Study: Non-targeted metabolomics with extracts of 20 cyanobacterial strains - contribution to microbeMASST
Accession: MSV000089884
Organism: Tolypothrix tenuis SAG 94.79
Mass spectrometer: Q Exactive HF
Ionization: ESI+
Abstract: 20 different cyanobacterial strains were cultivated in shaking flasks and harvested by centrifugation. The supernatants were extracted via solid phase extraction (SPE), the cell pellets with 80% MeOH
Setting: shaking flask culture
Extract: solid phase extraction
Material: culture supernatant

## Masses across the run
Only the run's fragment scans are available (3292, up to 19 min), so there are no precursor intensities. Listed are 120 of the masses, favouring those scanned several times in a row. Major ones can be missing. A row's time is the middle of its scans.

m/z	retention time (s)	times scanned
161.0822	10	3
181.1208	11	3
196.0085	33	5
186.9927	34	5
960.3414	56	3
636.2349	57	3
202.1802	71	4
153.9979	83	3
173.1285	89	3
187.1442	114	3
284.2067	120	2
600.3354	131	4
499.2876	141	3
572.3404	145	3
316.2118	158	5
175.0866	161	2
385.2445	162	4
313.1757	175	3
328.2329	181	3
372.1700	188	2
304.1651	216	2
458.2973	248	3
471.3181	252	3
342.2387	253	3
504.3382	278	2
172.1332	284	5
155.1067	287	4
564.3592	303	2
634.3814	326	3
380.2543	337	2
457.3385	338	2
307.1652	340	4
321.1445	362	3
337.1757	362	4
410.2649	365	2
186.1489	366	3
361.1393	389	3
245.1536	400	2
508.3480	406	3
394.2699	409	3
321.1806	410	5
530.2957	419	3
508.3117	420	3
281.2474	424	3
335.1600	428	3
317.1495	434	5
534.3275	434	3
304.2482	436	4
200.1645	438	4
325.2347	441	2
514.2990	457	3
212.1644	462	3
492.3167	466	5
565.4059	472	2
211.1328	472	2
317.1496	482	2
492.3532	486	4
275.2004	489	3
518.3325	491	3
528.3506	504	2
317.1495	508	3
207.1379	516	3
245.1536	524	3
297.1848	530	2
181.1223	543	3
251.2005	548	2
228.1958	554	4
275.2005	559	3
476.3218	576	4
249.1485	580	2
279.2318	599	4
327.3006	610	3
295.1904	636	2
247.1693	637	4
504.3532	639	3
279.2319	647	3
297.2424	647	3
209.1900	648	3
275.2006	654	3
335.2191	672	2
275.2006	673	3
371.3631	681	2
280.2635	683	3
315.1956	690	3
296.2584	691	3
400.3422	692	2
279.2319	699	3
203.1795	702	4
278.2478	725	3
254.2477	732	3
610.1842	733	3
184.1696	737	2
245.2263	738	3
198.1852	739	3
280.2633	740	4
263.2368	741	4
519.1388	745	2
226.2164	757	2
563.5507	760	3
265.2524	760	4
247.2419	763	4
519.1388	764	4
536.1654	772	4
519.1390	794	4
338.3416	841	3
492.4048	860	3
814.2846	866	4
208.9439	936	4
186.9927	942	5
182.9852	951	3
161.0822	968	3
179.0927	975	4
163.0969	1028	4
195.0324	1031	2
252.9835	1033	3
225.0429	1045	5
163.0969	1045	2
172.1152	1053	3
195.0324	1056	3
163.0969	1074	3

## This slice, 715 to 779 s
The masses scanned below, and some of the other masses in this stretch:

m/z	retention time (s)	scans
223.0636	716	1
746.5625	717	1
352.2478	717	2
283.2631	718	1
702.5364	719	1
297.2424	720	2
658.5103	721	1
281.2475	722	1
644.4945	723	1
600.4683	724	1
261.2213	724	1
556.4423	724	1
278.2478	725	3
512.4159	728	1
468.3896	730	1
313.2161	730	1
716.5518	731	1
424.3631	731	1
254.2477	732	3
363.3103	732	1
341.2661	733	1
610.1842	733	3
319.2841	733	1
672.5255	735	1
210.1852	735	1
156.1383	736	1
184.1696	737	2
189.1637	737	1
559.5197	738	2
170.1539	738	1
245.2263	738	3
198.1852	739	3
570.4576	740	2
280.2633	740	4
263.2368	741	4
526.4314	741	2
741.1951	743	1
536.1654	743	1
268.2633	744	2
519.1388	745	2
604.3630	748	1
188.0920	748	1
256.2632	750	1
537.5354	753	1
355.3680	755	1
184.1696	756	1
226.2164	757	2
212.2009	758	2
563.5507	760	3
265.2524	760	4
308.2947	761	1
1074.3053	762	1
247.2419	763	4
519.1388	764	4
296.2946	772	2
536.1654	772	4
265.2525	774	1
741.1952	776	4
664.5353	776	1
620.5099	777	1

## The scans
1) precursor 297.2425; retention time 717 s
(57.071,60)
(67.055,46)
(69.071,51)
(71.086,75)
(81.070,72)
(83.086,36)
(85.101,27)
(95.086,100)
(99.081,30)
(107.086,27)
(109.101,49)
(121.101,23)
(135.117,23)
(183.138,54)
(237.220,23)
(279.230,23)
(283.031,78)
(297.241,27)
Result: The ion is C18H33O3+. Estimated probability 1.00.
Annotated peaks:
m/z 57.071 C4H9+
m/z 67.055 C5H7+
m/z 69.071 C5H9+
m/z 71.086 C5H11+
m/z 81.070 C6H9+
m/z 83.086 C6H11+
m/z 85.101 C6H13+
m/z 95.086 C7H11+
m/z 99.081 C6H11O+
m/z 107.086 C8H11+
m/z 109.101 C8H13+
m/z 121.101 C9H13+
m/z 135.117 C10H15+
m/z 183.138 C11H19O2+
m/z 297.241 precursor

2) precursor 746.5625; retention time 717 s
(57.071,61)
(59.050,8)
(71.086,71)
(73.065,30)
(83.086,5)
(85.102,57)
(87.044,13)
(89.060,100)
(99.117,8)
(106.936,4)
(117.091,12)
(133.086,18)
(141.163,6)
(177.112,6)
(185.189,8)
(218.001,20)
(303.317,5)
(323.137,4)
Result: Likely formula C37H76O13 ([M+NH4]+, ion C37H80NO13+). Estimated probability 0.95. Likely class: Organooxygen compounds.
Annotated peaks:
m/z 57.071 C4H9+
m/z 59.050 C3H7O+
m/z 71.086 C5H11+
m/z 73.065 C4H9O+
m/z 83.086 C6H11+
m/z 85.102 C6H13+
m/z 87.044 C4H7O2+
m/z 89.060 C4H9O2+
m/z 99.117 C7H15+
m/z 117.091 C6H13O2+
m/z 133.086 C6H13O3+
m/z 141.163 C10H21+
m/z 177.112 C8H17O4+

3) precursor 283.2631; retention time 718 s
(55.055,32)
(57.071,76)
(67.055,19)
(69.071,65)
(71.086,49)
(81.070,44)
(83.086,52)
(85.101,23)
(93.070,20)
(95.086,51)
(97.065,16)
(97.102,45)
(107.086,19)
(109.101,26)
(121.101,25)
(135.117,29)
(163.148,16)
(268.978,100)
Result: The ion is C18H35O2+. Estimated probability 1.00. Likely class: Fatty Acyls.
Annotated peaks:
m/z 55.055 C4H7+
m/z 57.071 C4H9+
m/z 67.055 C5H7+
m/z 69.071 C5H9+
m/z 71.086 C5H11+
m/z 81.070 C6H9+
m/z 83.086 C6H11+
m/z 85.101 C6H13+
m/z 93.070 C7H9+
m/z 95.086 C7H11+
m/z 97.065 C6H9O+
m/z 97.102 C7H13+
m/z 107.086 C8H11+
m/z 109.101 C8H13+
m/z 121.101 C9H13+
m/z 135.117 C10H15+

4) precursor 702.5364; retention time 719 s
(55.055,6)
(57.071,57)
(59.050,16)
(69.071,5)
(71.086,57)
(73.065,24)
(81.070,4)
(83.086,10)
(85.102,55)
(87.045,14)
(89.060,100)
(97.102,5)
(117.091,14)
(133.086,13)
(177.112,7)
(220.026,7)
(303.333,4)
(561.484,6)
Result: Likely formula C35H72O12 ([M+NH4]+, ion C35H76NO12+). Estimated probability 0.92. Likely class: Organooxygen compounds.
Annotated peaks:
m/z 55.055 C4H7+
m/z 57.071 C4H9+
m/z 59.050 C3H7O+
m/z 69.071 C5H9+
m/z 71.086 C5H11+
m/z 73.065 C4H9O+
m/z 81.070 C6H9+
m/z 83.086 C6H11+
m/z 85.102 C6H13+
m/z 87.045 C4H7O2+
m/z 89.060 C4H9O2+
m/z 97.102 C7H13+
m/z 117.091 C6H13O2+
m/z 133.086 C6H13O3+
m/z 177.112 C8H17O4+

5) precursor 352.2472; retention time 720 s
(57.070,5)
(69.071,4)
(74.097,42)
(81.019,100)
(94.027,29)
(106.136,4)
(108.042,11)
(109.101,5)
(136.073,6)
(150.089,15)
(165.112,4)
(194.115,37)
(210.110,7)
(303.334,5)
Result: Likely formula C18H35NO4 ([M+Na]+, ion C18H35NNaO4+). Estimated probability 0.75.
Annotated peaks:
m/z 57.070 C4H9+
m/z 74.097 C4H12N+
m/z 94.027 C3H5NNaO+
m/z 108.042 C4H7NNaO+
m/z 109.101 C8H13+
m/z 136.073 C6H11NNaO+
m/z 150.089 C7H13NNaO+
m/z 165.112 C7H17O4+
m/z 194.115 C9H17NNaO2+
m/z 210.110 C9H17NNaO3+
Candidates for C18H35NO4 [M+Na]+, with the chance of each:
19% CCCCCCCCC1OOC(CCCCCCCC(N)=O)O1 (in silico)
81% other

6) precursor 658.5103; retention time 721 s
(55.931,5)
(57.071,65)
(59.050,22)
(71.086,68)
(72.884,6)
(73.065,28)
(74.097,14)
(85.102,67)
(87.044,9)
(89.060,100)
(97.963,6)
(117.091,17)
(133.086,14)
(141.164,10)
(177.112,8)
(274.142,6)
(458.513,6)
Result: [M+NH4]+ of C33H68O11; a weak lead is C13-Alcohol-10-ethoxylate, CCCCCCCCCCCCCOCCOCCOCCOCCOCCOCCOCCOCCOCCOCCO or something close to it. Estimated probability 0.52. Likely class: Organooxygen compounds.
Annotated peaks:
m/z 57.071 C4H9+
m/z 59.050 C3H7O+
m/z 71.086 C5H11+
m/z 73.065 C4H9O+
m/z 85.102 C6H13+
m/z 87.044 C4H7O2+
m/z 89.060 C4H9O2+
m/z 117.091 C6H13O2+
m/z 133.086 C6H13O3+
m/z 141.164 C10H21+
m/z 177.112 C8H17O4+
Candidates for C33H68O11 [M+NH4]+, with the chance of each:
38% C13-Alcohol-10-ethoxylate, CCCCCCCCCCCCCOCCOCCOCCOCCOCCOCCOCCOCCOCCOCCO
4% CC(C)CCCCCCCCCCOCCOCCOCCOCCOCCOCCOCCOCCOCCOCCO
58% other

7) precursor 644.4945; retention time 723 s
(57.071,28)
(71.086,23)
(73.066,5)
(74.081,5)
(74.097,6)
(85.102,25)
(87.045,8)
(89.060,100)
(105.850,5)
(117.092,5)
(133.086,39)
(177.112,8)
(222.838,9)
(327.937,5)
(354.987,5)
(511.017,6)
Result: [M+NH4]+ of C32H66O11; a weak lead is CCCCCCCCCCCCOCCOCCOCCOCCOCCOCCOCCOCCOCCOCCO or something close to it. Estimated probability 0.52. Likely class: Organooxygen compounds.
Annotated peaks:
m/z 57.071 C4H9+
m/z 71.086 C5H11+
m/z 73.066 C4H9O+
m/z 85.102 C6H13+
m/z 87.045 C4H7O2+
m/z 89.060 C4H9O2+
m/z 117.092 C6H13O2+
m/z 133.086 C6H13O3+
m/z 177.112 C8H17O4+

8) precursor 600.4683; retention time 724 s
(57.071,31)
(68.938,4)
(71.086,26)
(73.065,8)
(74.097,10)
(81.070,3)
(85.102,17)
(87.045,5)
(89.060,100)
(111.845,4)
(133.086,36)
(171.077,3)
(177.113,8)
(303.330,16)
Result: The ion is C30H66NO10+. Estimated probability 1.00. Likely class: Organooxygen compounds.
Annotated peaks:
m/z 57.071 C4H9+
m/z 71.086 C5H11+
m/z 73.065 C4H9O+
m/z 85.102 C6H13+
m/z 87.045 C4H7O2+
m/z 89.060 C4H9O2+
m/z 133.086 C6H13O3+
m/z 177.113 C8H17O4+

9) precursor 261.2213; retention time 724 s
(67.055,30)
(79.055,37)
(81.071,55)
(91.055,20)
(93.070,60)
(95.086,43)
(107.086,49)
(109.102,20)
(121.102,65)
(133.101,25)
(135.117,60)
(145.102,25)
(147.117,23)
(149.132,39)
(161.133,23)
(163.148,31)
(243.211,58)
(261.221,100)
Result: The ion is C18H29O+. Estimated probability 1.00.
Annotated peaks:
m/z 67.055 C5H7+
m/z 79.055 C6H7+
m/z 81.071 C6H9+
m/z 91.055 C7H7+
m/z 93.070 C7H9+
m/z 95.086 C7H11+
m/z 107.086 C8H11+
m/z 109.102 C8H13+
m/z 121.102 C9H13+
m/z 133.101 C10H13+
m/z 135.117 C10H15+
m/z 145.102 C11H13+
m/z 147.117 C11H15+
m/z 149.132 C11H17+
m/z 161.133 C12H17+
m/z 163.148 C12H19+ loss of C6H10O
m/z 243.211 C18H27+ loss of H2O
m/z 261.221 precursor

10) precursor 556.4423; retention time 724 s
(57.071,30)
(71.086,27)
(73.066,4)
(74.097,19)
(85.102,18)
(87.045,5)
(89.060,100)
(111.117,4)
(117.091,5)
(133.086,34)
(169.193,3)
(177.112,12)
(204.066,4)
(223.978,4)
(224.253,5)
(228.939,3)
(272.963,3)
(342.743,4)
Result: Likely Octaethylene glycol monododecyl ether, CCCCCCCCCCCCOCCOCCOCCOCCOCCOCCOCCOCCO or a close isomer (C28H58O9, [M+NH4]+). Estimated probability 0.73. Likely class: Organooxygen compounds.
Annotated peaks:
m/z 57.071 C4H9+
m/z 71.086 C5H11+
m/z 73.066 C4H9O+
m/z 85.102 C6H13+
m/z 87.045 C4H7O2+
m/z 89.060 C4H9O2+
m/z 117.091 C6H13O2+
m/z 133.086 C6H13O3+
m/z 177.112 C8H17O4+

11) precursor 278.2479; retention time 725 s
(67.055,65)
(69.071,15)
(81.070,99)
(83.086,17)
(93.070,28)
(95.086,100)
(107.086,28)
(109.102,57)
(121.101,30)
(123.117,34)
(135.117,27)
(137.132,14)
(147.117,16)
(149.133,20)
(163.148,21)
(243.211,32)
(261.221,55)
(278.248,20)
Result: The ion is C18H32NO+. Estimated probability 0.98. Likely class: Fatty Acyls.
Annotated peaks:
m/z 67.055 C5H7+
m/z 69.071 C5H9+
m/z 81.070 C6H9+
m/z 83.086 C6H11+
m/z 93.070 C7H9+
m/z 95.086 C7H11+
m/z 107.086 C8H11+
m/z 109.102 C8H13+
m/z 121.101 C9H13+
m/z 123.117 C9H15+
m/z 135.117 C10H15+
m/z 137.132 C10H17+
m/z 147.117 C11H15+
m/z 149.133 C11H17+
m/z 163.148 C12H19+
m/z 243.211 C18H27+ loss of H2O + NH3
m/z 261.221 C18H29O+ loss of NH3
m/z 278.248 precursor

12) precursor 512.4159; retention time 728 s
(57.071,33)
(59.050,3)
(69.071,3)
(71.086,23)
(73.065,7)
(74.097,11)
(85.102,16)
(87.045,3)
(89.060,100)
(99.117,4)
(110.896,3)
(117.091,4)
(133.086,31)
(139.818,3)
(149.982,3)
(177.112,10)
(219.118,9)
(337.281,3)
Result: [M+NH4]+ of C26H54O8; a weak lead is Dodecylheptaglycol, CCCCCCCCCCCCOCCOCCOCCOCCOCCOCCOCCO or something close to it. Estimated probability 0.52. Likely class: Organooxygen compounds.
Annotated peaks:
m/z 57.071 C4H9+
m/z 71.086 C5H11+
m/z 73.065 C4H9O+
m/z 85.102 C6H13+
m/z 89.060 C4H9O2+
m/z 133.086 C6H13O3+
m/z 177.112 C8H17O4+

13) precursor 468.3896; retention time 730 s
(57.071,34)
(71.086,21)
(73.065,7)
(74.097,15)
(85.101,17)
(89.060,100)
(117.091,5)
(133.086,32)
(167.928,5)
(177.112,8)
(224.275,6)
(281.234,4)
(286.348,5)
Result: [M+NH4]+ of C24H50O7; a weak lead is Hexaethylene glycol monododecyl ether, CCCCCCCCCCCCOCCOCCOCCOCCOCCOCCO or something close to it. Estimated probability 0.54. Likely class: Organooxygen compounds.
Annotated peaks:
m/z 57.071 C4H9+
m/z 71.086 C5H11+
m/z 73.065 C4H9O+
m/z 85.101 C6H13+
m/z 117.091 C6H13O2+

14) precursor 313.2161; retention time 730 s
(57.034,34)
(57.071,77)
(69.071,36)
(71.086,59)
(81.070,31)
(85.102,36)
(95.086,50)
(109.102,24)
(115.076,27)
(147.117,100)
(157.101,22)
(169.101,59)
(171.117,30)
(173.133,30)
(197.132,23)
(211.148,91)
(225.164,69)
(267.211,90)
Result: The ion is C21H29O2+. Estimated probability 1.00. Likely class: Prenol lipids.
Annotated peaks:
m/z 57.034 C3H5O+
m/z 57.071 C4H9+
m/z 69.071 C5H9+
m/z 71.086 C5H11+
m/z 81.070 C6H9+
m/z 85.102 C6H13+
m/z 95.086 C7H11+
m/z 109.102 C8H13+
m/z 115.076 C6H11O2+
m/z 147.117 C11H15+
m/z 157.101 C12H13+
m/z 169.101 C13H13+
m/z 171.117 C13H15+
m/z 173.133 C13H17+
m/z 197.132 C15H17+
m/z 211.148 C16H19+
m/z 225.164 C17H21+ loss of C4H8O2
m/z 267.211 C20H27+ loss of CH2O2

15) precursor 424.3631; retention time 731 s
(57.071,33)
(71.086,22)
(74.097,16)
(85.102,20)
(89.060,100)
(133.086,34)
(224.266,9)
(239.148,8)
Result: [M+NH4]+ of C22H46O6; a weak lead is Laureth-5, CCCCCCCCCCCCOCCOCCOCCOCCOCCO or something close to it. Estimated probability 0.67. Likely class: Organooxygen compounds.
Annotated peaks:
m/z 57.071 C4H9+
m/z 71.086 C5H11+
m/z 85.102 C6H13+

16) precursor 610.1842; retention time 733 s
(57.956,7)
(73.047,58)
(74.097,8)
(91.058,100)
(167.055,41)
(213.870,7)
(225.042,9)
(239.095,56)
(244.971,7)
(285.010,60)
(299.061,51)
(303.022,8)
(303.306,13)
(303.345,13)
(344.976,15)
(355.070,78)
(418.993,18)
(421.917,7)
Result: Likely siloxane background ion. Estimated probability 0.95.

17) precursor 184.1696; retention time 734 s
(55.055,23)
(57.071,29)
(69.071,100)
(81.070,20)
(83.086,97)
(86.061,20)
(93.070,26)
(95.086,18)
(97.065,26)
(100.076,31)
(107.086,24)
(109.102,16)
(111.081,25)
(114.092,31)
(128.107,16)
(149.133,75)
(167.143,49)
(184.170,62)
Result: The ion is C11H22NO+. Estimated probability 0.99.
Annotated peaks:
m/z 55.055 C4H7+
m/z 57.071 C4H9+
m/z 69.071 C5H9+
m/z 81.070 C6H9+
m/z 83.086 C6H11+
m/z 86.061 C4H8NO+ loss of C7H14
m/z 93.070 C7H9+
m/z 95.086 C7H11+ loss of C4H11NO
m/z 97.065 C6H9O+ loss of C5H13N
m/z 100.076 C5H10NO+ loss of C6H12
m/z 107.086 C8H11+
m/z 109.102 C8H13+ loss of C3H9NO
m/z 111.081 C7H11O+ loss of C4H11N
m/z 114.092 C6H12NO+ loss of C5H10
m/z 128.107 C7H14NO+ loss of C4H8
m/z 149.133 C11H17+ loss of H2O + NH3
m/z 167.143 C11H19O+ loss of NH3
m/z 184.170 precursor
Candidates for C11H23NO2 [M+H-H2O]+, with the chance of each:
23% 3-hydroxyundecanamide, CCCCCCCCC(O)CC(N)=O
77% other

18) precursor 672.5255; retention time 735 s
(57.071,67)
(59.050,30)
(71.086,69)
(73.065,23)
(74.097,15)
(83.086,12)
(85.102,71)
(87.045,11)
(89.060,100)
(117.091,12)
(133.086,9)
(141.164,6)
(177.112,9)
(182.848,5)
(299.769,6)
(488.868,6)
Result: Likely formula C34H70O11 ([M+NH4]+, ion C34H74NO11+). Estimated probability 0.97. Likely class: Organooxygen compounds.
Annotated peaks:
m/z 57.071 C4H9+
m/z 59.050 C3H7O+
m/z 71.086 C5H11+
m/z 73.065 C4H9O+
m/z 83.086 C6H11+
m/z 85.102 C6H13+
m/z 87.045 C4H7O2+
m/z 89.060 C4H9O2+
m/z 117.091 C6H13O2+
m/z 133.086 C6H13O3+
m/z 141.164 C10H21+
Candidates for C34H70O11 [M+NH4]+, with the chance of each:
4% CCCCCCCCCCOCC(C)OCC(C)OCC(C)OCC(C)OCCOCCOCCOCCOCCOCCO (in silico)
3% CCCCCCCCCCCOCC(C)OCC(C)OCC(C)OCCOCCOCCOCCOCCOCCOCCO
3% CCCCCCCCCCCCCCOCCOCCOCCOCCOCCOCCOCCOCCOCCOCCO
3% CCCCCCCCCCCCOCC(C)OCC(C)OCCOCCOCCOCCOCCOCCOCCOCCO (in silico)
87% other

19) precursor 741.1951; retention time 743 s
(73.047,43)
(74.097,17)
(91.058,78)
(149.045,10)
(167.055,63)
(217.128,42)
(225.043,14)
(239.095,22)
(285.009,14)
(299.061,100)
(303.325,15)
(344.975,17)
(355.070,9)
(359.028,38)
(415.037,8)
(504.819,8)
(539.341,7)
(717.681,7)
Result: Likely siloxane background ion. Estimated probability 0.95.

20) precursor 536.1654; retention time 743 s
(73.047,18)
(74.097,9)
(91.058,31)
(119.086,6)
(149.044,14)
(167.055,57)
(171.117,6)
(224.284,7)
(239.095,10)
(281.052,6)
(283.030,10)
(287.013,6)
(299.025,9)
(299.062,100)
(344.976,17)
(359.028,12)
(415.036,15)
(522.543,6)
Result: Likely siloxane background ion. Estimated probability 0.95.

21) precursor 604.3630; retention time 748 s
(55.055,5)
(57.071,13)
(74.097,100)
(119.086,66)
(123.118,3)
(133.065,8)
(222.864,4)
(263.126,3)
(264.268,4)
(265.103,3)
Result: Fragments with one fitting formula: 133.065 C9H9O+, 119.086 C9H11+, 74.097 C4H12N+. No formula scored well. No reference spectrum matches.

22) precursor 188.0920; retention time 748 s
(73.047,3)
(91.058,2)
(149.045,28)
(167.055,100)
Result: Likely siloxane background ion. Estimated probability 0.95.

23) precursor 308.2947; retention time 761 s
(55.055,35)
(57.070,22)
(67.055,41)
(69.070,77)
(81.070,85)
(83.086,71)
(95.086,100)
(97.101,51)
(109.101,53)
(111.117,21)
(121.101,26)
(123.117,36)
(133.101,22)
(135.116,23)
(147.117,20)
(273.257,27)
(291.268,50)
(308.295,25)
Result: Tentatively the lipid FA 20:2 amide (C20H37NO, [M+H]+). Estimated probability 0.59.
Annotated peaks:
m/z 55.055 C4H7+
m/z 57.070 C4H9+
m/z 67.055 C5H7+
m/z 69.070 C5H9+
m/z 81.070 C6H9+
m/z 83.086 C6H11+
m/z 95.086 C7H11+
m/z 97.101 C7H13+
m/z 109.101 C8H13+
m/z 111.117 C8H15+
m/z 121.101 C9H13+
m/z 123.117 C9H15+
m/z 133.101 C10H13+
m/z 135.116 C10H15+
m/z 147.117 C11H15+
m/z 291.268 C20H35O+ loss of NH3
m/z 308.295 precursor

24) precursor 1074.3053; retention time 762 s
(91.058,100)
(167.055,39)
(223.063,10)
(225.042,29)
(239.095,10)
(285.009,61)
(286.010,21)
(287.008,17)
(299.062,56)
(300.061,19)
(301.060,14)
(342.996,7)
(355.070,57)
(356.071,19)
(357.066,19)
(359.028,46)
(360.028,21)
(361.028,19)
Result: Likely siloxane background ion. Estimated probability 0.95.

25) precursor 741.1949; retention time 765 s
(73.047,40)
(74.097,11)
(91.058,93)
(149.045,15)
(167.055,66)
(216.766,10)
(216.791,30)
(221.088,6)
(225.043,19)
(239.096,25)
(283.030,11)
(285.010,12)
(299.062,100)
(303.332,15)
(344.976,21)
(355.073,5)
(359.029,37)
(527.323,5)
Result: Likely siloxane background ion. Estimated probability 0.95.

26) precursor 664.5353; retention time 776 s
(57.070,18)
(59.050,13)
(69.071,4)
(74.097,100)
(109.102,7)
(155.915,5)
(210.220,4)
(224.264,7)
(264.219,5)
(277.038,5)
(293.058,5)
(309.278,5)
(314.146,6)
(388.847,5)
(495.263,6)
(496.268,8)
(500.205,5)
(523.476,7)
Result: Fragments with one fitting formula: 74.097 C4H12N+, 57.070 C4H9+. No formula scored well. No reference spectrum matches.

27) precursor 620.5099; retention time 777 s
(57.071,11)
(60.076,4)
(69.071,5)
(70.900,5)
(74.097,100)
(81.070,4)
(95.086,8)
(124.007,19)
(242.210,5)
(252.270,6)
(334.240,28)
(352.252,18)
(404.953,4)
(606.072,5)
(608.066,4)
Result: Fragments with one fitting formula: 95.086 C7H11+, 74.097 C4H12N+. No formula scored well. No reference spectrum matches.

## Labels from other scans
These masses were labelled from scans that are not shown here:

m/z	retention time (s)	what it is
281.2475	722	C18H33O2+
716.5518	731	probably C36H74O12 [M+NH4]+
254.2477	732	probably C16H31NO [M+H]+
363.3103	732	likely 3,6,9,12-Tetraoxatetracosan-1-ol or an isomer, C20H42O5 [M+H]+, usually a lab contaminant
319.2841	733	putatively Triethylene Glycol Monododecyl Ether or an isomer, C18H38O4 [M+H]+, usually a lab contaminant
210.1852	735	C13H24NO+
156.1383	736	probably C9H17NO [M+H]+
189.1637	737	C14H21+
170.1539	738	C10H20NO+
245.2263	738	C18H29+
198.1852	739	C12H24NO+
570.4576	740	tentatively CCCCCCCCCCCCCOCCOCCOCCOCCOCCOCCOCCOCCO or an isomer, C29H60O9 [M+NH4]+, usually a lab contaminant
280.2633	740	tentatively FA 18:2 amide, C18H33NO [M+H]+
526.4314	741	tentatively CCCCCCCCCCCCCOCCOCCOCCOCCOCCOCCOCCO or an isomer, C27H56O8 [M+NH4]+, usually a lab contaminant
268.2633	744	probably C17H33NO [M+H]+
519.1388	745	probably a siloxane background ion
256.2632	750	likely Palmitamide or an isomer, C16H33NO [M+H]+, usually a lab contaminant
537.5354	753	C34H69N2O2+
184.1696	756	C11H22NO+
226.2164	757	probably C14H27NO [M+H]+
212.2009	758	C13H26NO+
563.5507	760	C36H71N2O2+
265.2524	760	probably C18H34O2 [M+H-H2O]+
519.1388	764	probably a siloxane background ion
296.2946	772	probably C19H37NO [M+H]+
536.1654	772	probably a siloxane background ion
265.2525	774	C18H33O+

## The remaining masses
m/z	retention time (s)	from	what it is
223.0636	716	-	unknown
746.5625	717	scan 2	probably C37H76O13 [M+NH4]+
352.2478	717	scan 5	probably C18H35NO4 [M+Na]+
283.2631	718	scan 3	C18H35O2+
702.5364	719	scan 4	probably C35H72O12 [M+NH4]+
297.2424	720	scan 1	C18H33O3+
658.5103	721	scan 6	tentatively C13-Alcohol-10-ethoxylate or an isomer, C33H68O11 [M+NH4]+, usually a lab contaminant
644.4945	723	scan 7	tentatively CCCCCCCCCCCCOCCOCCOCCOCCOCCOCCOCCOCCOCCOCCO or an isomer, C32H66O11 [M+NH4]+, usually a lab contaminant
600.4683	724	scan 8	C30H66NO10+, in a PEG-type series, so probably a contaminant
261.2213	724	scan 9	C18H29O+
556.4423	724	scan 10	likely Octaethylene glycol monododecyl ether or an isomer, C28H58O9 [M+NH4]+, usually a lab contaminant
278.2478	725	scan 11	C18H32NO+
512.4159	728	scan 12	tentatively Dodecylheptaglycol or an isomer, C26H54O8 [M+NH4]+, usually a lab contaminant
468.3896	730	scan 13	tentatively Hexaethylene glycol monododecyl ether or an isomer, C24H50O7 [M+NH4]+, usually a lab contaminant
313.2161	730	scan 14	C21H29O2+
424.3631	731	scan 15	tentatively Laureth-5 or an isomer, C22H46O6 [M+NH4]+, usually a lab contaminant
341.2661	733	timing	probably [M+Na]+ of the molecule that gives 319.2841 (putatively Triethylene Glycol Monododecyl Ether or an isomer), usually a lab contaminant
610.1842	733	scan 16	probably a siloxane background ion
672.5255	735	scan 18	probably C34H70O11 [M+NH4]+
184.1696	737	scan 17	C11H22NO+
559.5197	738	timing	probably [2M+H]+ of the molecule that gives 280.2633 (tentatively FA 18:2 amide)
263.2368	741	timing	probably [M+H-NH3]+ of the molecule that gives 280.2633 (tentatively FA 18:2 amide)
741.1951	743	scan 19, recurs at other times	probably a siloxane background ion (perhaps background, or a peak's tail)
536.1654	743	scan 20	probably a siloxane background ion
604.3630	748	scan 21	unknown
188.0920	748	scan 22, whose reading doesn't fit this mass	unknown
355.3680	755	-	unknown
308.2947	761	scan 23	tentatively FA 20:2 amide, C20H37NO [M+H]+
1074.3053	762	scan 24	probably a siloxane background ion
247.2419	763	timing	probably [M+H-2H2O]+ of the molecule that gives 265.2524 (C18H34O2)
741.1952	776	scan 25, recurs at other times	probably a siloxane background ion (perhaps background, or a peak's tail)
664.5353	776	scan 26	unknown
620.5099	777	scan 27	unknown

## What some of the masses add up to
- At 733 s, 2 masses probably come from one molecule, putatively Triethylene Glycol Monododecyl Ether or an isomer (C18H38O4), usually a lab contaminant: 319.2841 [M+H]+ and 341.2661 [M+Na]+.
- At 740 s, 3 masses probably come from one molecule, tentatively FA 18:2 amide (C18H33NO): 280.2633 [M+H]+, 559.5197 [2M+H]+ and 263.2368 [M+H-NH3]+.
- At 760 s, 2 masses probably come from one molecule, C18H34O2: 265.2524 [M+H-H2O]+ and 247.2419 [M+H-2H2O]+.